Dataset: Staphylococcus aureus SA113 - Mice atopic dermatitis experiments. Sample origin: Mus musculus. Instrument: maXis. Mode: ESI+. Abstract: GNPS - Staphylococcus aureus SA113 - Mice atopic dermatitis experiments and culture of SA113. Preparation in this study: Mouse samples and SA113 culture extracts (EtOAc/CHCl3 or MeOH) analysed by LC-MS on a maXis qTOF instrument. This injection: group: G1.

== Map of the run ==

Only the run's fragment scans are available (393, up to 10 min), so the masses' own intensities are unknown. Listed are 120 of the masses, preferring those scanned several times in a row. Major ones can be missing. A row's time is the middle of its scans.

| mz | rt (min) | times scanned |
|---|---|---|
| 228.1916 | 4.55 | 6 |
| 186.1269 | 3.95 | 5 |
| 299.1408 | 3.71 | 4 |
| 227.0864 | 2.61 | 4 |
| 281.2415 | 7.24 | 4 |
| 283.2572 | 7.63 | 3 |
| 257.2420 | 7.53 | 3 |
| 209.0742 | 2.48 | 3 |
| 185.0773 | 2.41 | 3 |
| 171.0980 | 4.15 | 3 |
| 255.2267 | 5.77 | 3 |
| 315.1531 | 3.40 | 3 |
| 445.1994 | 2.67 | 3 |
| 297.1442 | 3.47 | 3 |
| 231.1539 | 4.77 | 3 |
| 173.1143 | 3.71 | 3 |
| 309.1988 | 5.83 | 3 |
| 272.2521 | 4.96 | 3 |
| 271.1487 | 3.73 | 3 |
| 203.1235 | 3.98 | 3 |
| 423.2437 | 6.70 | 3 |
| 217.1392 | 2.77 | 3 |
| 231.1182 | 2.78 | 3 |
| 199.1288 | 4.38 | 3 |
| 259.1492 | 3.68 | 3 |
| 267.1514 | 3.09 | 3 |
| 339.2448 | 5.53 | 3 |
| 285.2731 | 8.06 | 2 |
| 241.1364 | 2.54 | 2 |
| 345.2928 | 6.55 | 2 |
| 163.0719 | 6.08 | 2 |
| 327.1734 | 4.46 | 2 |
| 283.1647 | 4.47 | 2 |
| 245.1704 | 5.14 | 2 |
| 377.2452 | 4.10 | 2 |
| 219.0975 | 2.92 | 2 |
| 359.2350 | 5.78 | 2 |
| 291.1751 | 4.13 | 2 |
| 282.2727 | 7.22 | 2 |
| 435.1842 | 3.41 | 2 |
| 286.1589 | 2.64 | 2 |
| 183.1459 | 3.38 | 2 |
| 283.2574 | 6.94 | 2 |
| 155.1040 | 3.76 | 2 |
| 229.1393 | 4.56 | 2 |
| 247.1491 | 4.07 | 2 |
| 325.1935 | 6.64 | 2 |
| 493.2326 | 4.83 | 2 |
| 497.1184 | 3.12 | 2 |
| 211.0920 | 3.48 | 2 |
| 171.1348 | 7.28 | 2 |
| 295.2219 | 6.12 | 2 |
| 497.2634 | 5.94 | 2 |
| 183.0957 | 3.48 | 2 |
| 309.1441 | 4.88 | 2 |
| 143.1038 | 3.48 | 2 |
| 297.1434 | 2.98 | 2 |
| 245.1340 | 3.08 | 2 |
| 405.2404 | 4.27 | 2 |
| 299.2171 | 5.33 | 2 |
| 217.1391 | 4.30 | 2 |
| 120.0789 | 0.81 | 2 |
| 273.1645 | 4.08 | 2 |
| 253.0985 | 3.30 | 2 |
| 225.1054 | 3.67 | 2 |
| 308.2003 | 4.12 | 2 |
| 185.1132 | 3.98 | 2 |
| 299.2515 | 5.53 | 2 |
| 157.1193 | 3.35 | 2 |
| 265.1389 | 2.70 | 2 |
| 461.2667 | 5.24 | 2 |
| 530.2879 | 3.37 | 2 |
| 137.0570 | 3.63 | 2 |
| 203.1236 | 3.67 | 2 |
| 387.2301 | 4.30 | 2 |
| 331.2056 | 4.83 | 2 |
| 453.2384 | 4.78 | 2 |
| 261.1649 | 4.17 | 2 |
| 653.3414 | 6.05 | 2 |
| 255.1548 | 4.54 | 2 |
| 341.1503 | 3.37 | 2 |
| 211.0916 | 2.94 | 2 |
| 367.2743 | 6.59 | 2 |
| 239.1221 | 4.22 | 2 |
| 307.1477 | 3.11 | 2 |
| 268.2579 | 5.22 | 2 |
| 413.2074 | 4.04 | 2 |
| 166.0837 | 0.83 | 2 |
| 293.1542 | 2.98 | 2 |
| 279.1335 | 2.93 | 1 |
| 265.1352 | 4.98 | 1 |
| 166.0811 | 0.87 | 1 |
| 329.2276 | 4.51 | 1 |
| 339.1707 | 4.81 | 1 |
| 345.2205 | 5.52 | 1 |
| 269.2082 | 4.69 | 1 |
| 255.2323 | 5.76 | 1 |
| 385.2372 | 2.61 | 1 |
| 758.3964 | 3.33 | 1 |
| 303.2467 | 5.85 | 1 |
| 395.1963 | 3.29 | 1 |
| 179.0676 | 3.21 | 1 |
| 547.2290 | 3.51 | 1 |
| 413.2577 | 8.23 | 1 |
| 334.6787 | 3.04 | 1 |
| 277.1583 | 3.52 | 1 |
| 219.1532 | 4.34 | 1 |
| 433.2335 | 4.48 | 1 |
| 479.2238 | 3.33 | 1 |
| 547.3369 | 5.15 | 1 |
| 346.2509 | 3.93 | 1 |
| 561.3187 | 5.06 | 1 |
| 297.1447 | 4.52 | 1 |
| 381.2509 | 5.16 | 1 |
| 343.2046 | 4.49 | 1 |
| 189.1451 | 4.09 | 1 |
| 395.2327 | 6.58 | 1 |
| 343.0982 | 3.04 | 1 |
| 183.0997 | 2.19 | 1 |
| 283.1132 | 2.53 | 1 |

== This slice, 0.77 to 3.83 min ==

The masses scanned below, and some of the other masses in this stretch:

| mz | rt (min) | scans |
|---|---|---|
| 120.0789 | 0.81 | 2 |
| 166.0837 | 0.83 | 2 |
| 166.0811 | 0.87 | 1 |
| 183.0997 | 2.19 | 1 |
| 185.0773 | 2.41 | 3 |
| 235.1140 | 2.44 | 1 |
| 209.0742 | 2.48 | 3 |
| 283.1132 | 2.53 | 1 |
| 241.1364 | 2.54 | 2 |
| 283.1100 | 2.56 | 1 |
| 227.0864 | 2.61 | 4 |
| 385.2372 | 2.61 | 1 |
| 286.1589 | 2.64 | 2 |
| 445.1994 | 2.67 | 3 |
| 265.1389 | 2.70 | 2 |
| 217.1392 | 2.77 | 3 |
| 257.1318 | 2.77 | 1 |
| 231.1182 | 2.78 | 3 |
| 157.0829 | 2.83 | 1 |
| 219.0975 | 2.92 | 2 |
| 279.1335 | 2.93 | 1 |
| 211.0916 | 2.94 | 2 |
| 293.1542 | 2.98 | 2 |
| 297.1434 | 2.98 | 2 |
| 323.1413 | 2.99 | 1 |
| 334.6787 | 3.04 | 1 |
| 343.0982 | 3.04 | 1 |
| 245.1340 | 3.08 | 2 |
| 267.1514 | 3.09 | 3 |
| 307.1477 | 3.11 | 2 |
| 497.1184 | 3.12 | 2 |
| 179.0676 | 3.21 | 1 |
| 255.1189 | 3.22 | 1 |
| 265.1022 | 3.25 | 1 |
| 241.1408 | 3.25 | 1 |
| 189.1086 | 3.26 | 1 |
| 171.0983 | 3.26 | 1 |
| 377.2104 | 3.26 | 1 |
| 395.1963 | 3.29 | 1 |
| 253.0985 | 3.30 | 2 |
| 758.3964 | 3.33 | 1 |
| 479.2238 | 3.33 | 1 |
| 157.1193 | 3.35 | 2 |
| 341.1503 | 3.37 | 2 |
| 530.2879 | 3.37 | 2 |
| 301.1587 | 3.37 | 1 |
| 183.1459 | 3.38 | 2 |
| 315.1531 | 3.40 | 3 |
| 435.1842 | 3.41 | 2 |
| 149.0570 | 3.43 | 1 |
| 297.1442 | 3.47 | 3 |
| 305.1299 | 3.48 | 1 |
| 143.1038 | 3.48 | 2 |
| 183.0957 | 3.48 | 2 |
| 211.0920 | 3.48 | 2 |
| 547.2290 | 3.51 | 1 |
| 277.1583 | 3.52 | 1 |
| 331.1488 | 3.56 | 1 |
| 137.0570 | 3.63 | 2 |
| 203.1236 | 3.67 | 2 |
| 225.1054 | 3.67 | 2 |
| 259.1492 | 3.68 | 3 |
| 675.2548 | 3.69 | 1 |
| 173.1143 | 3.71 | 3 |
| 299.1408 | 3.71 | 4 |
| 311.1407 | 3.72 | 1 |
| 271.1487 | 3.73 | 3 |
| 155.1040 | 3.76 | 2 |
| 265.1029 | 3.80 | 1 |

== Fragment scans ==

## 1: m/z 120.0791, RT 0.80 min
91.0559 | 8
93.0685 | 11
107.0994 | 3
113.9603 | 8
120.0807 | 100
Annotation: The ion is C8H10N+. Confidence 0.92.
Peak formulas, by exact mass:
- 91.0559 = C7H7+ loss of CH3N
- 93.0685 = C7H9+ loss of HCN
- 120.0807 = C8H10N+ (precursor)

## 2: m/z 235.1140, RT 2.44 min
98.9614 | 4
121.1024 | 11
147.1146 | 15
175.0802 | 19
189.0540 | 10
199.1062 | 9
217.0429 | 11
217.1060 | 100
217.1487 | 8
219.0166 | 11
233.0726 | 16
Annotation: Precursor loses H2O to 217.1060. Fragments with one fitting formula: 121.1024 C9H13+. Ranked ion formulas (unconfirmed): C10H19O6+, score 0.40.

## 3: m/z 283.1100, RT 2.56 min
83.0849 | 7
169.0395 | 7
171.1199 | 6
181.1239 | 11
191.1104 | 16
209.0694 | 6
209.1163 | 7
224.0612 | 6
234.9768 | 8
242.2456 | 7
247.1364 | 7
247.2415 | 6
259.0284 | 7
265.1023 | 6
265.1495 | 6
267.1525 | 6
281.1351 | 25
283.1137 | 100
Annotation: Precursor loses H2O to 265.1023, HCl to 247.1364. Fragments with one fitting formula: 83.0849 C6H11+.

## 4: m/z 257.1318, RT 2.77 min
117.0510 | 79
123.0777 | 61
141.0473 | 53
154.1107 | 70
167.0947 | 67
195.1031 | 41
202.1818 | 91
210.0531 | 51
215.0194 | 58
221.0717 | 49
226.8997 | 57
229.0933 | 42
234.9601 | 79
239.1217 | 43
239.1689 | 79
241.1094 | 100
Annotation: Ion formula probably C11H22NaO5+. Another ion of the same compound would help confirm this.

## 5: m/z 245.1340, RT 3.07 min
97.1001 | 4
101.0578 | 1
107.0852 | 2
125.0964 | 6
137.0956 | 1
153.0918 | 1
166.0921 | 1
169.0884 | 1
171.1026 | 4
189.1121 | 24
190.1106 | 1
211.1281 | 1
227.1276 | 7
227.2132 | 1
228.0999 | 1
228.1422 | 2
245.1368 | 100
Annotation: The ion is C12H21O5+. Confidence 1.00.
Peak formulas, by exact mass:
- 97.1001 = C7H13+ loss of C5H8O5
- 107.0852 = C8H11+ loss of C4H10O5
- 125.0964 = C8H13O+ loss of C4H8O4
- 153.0918 = C9H13O2+ loss of C3H8O3
- 171.1026 = C9H15O3+ loss of C3H6O2
- 189.1121 = C9H17O4+ loss of C3H4O
- 227.1276 = C12H19O4+ loss of H2O
- 245.1368 = C12H21O5+ (precursor)

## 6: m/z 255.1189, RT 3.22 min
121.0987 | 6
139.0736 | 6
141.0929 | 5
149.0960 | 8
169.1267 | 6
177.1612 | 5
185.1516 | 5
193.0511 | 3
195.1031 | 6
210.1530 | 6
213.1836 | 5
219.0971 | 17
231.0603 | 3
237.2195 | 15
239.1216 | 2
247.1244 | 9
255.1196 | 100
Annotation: Ion formula probably C11H20NaO5+. Another ion of the same compound would help confirm this.

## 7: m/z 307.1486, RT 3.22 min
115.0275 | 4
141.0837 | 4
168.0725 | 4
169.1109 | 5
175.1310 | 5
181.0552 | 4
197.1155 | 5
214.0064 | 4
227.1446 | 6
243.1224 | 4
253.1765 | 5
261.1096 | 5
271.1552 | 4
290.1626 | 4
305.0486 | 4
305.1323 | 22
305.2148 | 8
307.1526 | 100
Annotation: Ion formula probably C15H24NaO5+. The call may need more than this one scan.

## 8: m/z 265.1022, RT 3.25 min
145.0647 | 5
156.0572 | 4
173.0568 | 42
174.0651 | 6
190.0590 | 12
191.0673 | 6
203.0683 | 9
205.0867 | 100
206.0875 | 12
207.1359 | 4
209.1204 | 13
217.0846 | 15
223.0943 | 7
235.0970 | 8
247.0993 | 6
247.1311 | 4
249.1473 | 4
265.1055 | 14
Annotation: Ion formula probably C14H17O5+. This scan alone may not settle the call. Confidence 0.84.
Candidates for C14H16O5 [M+H]+, with the chance of each:
- COC(=O)C=CC=Cc1cc(OC)c(O)c(OC)c1 0.10
- not listed 0.90
Peak formulas, by exact mass:
- 145.0647 = C10H9O+ loss of C4H8O4
- 205.0867 = C12H13O3+ loss of C2H4O2
- 217.0846 = C13H13O3+ loss of CH4O2
- 235.0970 = C13H15O4+ loss of CH2O
- 247.0993 = C14H15O4+ loss of H2O
- 265.1055 = C14H17O5+ (precursor)

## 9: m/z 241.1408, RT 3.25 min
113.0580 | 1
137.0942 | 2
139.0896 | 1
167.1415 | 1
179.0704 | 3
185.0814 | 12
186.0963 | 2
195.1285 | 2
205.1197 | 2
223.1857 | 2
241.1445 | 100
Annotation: Precursor loses C4H8 to 185.0814, C2H2O3 to 167.1415.

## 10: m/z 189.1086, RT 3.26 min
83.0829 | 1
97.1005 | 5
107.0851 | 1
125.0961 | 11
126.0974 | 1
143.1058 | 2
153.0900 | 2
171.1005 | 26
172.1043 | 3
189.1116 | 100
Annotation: Likely Azelaic acid, O=C(O)CCCCCCCC(=O)O (C9H16O4, [M+H]+). Confidence 0.70.
Candidates for C9H16O4 [M+H]+, with the chance of each:
- Azelaic acid, O=C(O)CCCCCCCC(=O)O 0.70
- not listed 0.30
Peak formulas, by exact mass:
- 97.1005 = C7H13+ loss of C2H4O4
- 125.0961 = C8H13O+ loss of CH2O2 + H2O
- 143.1058 = C8H15O2+ loss of CH2O2
- 153.0900 = C9H13O2+ loss of 2 H2O
- 171.1005 = C9H15O3+ loss of H2O
- 189.1116 = C9H17O4+ (precursor)

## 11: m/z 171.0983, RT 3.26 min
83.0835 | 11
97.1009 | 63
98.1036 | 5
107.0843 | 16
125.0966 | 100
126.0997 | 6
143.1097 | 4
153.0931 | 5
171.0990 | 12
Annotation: Comes out with scan 10, and together they fit one molecule, C9H16O4, as [M+H]+ there and [M+H-H2O]+ here. Going by this scan only: Precursor loses CH2O2 + H2O to 107.0843.

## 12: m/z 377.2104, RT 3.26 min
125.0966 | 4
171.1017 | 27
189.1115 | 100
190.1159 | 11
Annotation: Elutes with scan 10, and the two masses fit one molecule, C9H16O4, as [M+H]+ there and [2M+H]+ here. That would make the ion C18H33O8+.
Peak formulas, by exact mass:
- 171.1017 = C9H15O3+
- 189.1115 = C9H17O4+ loss of C9H16O4

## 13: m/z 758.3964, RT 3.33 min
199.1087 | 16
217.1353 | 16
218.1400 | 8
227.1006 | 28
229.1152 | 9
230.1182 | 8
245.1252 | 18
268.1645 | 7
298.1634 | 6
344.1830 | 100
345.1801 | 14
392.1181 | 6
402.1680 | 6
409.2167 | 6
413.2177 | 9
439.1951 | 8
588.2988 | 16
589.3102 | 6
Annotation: Ion formula probably C37H56N7O10+. This scan alone may not settle the call. Confidence 0.65.
Candidates for C37H55N7O10 [M+H]+, with the chance of each:
- CC(NC(=O)C(N)C(C)C)C(=O)N1CCCC1C(=O)NC(Cc1ccccc1)C(=O)N1CCCC1C(=O)NC(CCC(=O)O)C(=O)NC(C(=O)O)C(C)C (in silico) 0.12
- not listed 0.88
Peak formulas, by exact mass:
- 199.1087 = C9H15N2O3+
- 217.1353 = C13H17N2O+
- 229.1152 = C5H17N4O6+
- 230.1182 = C14H16NO2+
- 245.1252 = C9H17N4O4+
- 589.3102 = C31H45N2O9+ loss of C6H11N5O

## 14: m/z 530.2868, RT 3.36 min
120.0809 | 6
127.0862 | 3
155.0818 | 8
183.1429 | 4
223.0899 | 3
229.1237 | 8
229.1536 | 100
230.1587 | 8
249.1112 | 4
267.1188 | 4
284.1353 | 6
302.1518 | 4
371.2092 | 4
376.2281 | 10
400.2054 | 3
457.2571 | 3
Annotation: Ranked ion formulas (unconfirmed): C25H44N3O7S+, score 0.18.

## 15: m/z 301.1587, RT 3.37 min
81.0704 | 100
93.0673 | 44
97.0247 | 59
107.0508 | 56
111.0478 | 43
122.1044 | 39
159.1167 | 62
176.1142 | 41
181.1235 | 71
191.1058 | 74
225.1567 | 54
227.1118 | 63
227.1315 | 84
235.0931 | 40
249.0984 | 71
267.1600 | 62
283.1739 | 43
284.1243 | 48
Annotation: Fragments with one fitting formula: 81.0704 C6H9+.

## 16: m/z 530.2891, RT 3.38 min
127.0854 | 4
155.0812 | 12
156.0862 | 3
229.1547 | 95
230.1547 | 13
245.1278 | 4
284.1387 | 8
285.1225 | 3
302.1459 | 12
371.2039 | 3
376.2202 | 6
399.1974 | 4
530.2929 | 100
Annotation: C27H40N5O6+; most likely C27H39N5O6 as [M+H]+. No structure assigned. Confidence 0.91. Class: Polypeptides.
Candidates for C27H39N5O6 [M+H]+, with the chance of each:
- CCC(C)C(NC(=O)C1CCCN1C(=O)C(Cc1ccccc1)NC(=O)C1CCCN1C(=O)CN)C(=O)O 0.49
- CC(C)CC(NC(=O)C1CCCN1C(=O)C(Cc1ccccc1)NC(=O)C1CCCN1C(=O)CN)C(=O)O 0.21
- not listed 0.30
Peak formulas, by exact mass:
- 155.0812 = C7H11N2O2+
- 229.1547 = C11H21N2O3+
- 230.1547 = C15H20NO+
- 302.1459 = C11H20N5O5+
- 530.2929 = C27H40N5O6+ (precursor)

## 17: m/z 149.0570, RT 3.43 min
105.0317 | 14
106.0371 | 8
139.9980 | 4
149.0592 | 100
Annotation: Ion formula probably C9H9O2+. Possibly formed in the source.

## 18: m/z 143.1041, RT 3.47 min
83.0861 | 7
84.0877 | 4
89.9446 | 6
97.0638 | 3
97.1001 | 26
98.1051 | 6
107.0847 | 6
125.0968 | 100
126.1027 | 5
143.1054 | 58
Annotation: C8H15O2+; most likely C8H14O2 as [M+H]+. No structure assigned. Confidence 0.98.
Candidates for C8H14O2 [M+H]+, with the chance of each:
- CCCC1CCCC(=O)O1 0.21
- gamma-Octanolactone, CCCCC1CCC(=O)O1 0.12
- not listed 0.67
Peak formulas, by exact mass:
- 83.0861 = C6H11+ loss of C2H4O2
- 97.1001 = C7H13+ loss of CH2O2
- 107.0847 = C8H11+ loss of 2 H2O
- 125.0968 = C8H13O+ loss of H2O
- 143.1054 = C8H15O2+ (precursor)

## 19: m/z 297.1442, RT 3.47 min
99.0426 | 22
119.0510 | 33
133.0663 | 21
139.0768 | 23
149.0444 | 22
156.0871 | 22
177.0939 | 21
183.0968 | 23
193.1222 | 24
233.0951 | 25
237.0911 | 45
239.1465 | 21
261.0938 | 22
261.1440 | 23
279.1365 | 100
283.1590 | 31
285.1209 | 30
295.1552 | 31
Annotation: Precursor loses H2O to 279.1365.

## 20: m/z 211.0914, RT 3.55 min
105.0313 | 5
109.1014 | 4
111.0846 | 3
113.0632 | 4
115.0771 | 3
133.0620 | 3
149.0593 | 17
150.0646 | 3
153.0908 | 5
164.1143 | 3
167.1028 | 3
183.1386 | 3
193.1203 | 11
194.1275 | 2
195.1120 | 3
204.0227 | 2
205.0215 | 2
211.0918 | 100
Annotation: Precursor loses CO2 to 167.1028.

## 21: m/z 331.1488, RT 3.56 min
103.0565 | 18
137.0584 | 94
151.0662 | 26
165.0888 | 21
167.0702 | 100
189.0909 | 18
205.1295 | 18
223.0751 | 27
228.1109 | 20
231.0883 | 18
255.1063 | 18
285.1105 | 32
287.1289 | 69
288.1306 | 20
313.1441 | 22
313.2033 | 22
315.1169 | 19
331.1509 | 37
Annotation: Precursor loses C2H6O to 285.1105.

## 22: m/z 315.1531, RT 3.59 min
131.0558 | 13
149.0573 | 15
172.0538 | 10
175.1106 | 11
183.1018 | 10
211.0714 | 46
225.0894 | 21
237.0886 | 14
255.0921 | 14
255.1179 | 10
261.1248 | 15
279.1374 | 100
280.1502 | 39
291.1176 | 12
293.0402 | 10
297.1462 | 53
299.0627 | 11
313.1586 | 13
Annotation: Precursor loses H2O to 297.1462, 3 H2O to 261.1248. Ranked ion formulas (unconfirmed): C14H23N2O6+, score 0.64. Top candidate: [M+H]+ of C14H22N2O6. If C14H23N2O6+: assigned product ions: 297.1462 C14H21N2O5+, 279.1374 C14H19N2O4+, 261.1248 C14H17N2O3+, 237.0886 C11H13N2O4+, 225.0894 C10H13N2O4+, 211.0714 C9H11N2O4+, 183.1018 C10H15O3+, 175.1106 C12H15O+, 149.0573 C4H9N2O4+.

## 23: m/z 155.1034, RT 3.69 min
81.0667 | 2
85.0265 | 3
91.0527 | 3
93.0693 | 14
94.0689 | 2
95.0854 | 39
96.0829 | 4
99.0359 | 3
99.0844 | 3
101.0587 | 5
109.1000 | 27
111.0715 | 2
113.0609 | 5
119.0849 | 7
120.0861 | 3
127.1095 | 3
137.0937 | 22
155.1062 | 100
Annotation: Precursor loses H2O to 137.0937, CH2O2 to 109.1000.

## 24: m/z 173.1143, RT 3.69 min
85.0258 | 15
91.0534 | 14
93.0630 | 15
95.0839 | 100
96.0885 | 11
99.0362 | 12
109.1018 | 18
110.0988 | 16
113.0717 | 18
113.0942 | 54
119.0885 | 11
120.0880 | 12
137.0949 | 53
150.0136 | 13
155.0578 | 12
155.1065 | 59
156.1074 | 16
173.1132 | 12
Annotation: The ion is C9H17O3+. Another ion of the same compound would help confirm this. Some main peaks are unassigned, so the spectrum may be mixed.

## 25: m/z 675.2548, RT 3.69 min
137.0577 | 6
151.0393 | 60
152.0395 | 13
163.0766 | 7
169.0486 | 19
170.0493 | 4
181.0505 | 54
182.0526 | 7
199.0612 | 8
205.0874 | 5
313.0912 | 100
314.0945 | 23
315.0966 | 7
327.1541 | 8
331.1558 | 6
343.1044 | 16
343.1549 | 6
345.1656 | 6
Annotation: Tentatively COc1cc(CC(CO)C(CO)Cc2ccc(OC3OC(COC(=O)c4ccc(O)c(OC)c4)C(O)C(O)C3O)c(OC)c2)ccc1O or a related isomer (C34H42O14, [M+H]+). Confidence 0.56.
Peak formulas, by exact mass:
- 151.0393 = C8H7O3+
- 163.0766 = C10H11O2+
- 169.0486 = C8H9O4+
- 181.0505 = C9H9O4+
- 199.0612 = C9H11O5+
- 205.0874 = C12H13O3+
- 313.0912 = C14H17O8+
- 331.1558 = C19H23O5+
- 343.1044 = C15H19O9+
- 343.1549 = C20H23O5+
- 345.1656 = C27H21+

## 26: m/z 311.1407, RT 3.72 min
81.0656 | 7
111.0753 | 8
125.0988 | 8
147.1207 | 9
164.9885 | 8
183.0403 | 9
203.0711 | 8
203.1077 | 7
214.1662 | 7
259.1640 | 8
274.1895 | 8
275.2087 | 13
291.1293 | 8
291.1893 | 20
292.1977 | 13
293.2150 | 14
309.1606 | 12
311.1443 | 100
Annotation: Not annotated.

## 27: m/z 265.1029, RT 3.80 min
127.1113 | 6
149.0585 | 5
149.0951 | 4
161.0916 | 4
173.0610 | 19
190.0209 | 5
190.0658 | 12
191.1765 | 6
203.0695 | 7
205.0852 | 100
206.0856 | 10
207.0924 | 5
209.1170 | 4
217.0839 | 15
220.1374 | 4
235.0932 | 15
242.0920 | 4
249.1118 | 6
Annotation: The ion is C14H17O5+. Confidence 0.99.
Peak formulas, by exact mass:
- 149.0585 = C9H9O2+ loss of C5H8O3
- 149.0951 = C10H13O+ loss of C4H4O4
- 173.0610 = C11H9O2+ loss of C3H8O3
- 203.0695 = C12H11O3+ loss of C2H6O2
- 205.0852 = C12H13O3+ loss of C2H4O2
- 209.1170 = C12H17O3+ loss of C2O2

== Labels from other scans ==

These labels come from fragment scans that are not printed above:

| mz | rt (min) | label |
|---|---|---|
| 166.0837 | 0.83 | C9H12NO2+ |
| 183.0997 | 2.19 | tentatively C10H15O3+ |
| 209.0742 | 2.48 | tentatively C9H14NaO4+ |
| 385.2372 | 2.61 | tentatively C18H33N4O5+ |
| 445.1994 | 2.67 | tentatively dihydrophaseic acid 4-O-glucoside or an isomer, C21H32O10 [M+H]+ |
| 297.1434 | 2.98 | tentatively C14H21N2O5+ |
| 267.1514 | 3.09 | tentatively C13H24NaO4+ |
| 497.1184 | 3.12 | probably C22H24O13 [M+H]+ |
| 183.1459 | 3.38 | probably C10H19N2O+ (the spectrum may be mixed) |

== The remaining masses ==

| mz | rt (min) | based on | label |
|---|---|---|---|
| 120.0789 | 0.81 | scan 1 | C8H10N+ |
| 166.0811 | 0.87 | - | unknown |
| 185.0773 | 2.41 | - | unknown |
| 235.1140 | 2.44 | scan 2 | unknown |
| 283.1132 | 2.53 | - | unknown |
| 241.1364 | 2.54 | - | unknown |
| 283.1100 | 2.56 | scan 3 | unknown |
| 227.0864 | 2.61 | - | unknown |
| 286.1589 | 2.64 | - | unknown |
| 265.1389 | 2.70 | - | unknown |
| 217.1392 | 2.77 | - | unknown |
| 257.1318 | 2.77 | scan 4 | tentatively C11H22NaO5+ |
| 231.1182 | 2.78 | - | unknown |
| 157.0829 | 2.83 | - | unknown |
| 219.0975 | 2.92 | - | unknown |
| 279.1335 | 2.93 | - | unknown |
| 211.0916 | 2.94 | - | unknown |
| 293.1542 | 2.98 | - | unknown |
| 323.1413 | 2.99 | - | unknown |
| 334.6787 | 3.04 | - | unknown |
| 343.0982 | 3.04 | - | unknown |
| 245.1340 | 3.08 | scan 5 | C12H21O5+ |
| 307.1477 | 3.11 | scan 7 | tentatively C15H24NaO5+ |
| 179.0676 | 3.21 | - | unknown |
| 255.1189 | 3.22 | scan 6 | tentatively C11H20NaO5+ |
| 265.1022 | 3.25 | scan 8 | tentatively C14H17O5+ |
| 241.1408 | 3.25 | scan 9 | unknown |
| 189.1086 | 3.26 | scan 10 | likely Azelaic acid, C9H16O4 [M+H]+ |
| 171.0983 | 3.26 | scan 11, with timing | probably [M+H-H2O]+ of the molecule that gives 189.1086 (likely Azelaic acid) |
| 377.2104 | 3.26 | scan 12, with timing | probably [2M+H]+ of the molecule that gives 189.1086 (likely Azelaic acid) |
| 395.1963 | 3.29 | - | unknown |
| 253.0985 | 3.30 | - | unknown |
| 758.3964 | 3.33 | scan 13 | tentatively C37H56N7O10+ |
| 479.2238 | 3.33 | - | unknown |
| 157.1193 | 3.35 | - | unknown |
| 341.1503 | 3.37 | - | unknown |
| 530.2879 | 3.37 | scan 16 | probably C27H39N5O6 [M+H]+ |
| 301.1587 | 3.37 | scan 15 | unknown |
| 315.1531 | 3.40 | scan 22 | unknown |
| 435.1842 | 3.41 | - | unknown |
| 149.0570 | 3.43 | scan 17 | tentatively C9H9O2+ |
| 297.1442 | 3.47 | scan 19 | unknown |
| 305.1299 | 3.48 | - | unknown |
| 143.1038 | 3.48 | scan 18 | probably C8H14O2 [M+H]+ |
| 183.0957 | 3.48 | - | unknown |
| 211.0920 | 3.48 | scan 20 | unknown |
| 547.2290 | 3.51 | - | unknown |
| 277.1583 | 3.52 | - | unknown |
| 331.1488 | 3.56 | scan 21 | unknown |
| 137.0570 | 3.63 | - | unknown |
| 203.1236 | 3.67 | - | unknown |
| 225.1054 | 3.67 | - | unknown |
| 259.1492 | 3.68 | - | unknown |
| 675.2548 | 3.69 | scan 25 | tentatively COc1cc(CC(CO)C(CO)Cc2ccc(OC3OC(COC(=O)c4ccc(O)c(OC)c4)C(O)C(O)C3O)c(OC)c2)ccc1O or an isomer, C34H42O14 [M+H]+ |
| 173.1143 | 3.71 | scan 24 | probably C9H17O3+ (the spectrum may be mixed) |
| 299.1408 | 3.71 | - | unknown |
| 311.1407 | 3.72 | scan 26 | unknown |
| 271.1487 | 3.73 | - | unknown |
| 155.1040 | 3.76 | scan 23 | unknown |
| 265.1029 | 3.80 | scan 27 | C14H17O5+ |

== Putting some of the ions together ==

- At 3.26 min, 3 masses probably come from one molecule, likely Azelaic acid (C9H16O4): 189.1086 [M+H]+, 171.0983 [M+H-H2O]+ and 377.2104 [2M+H]+.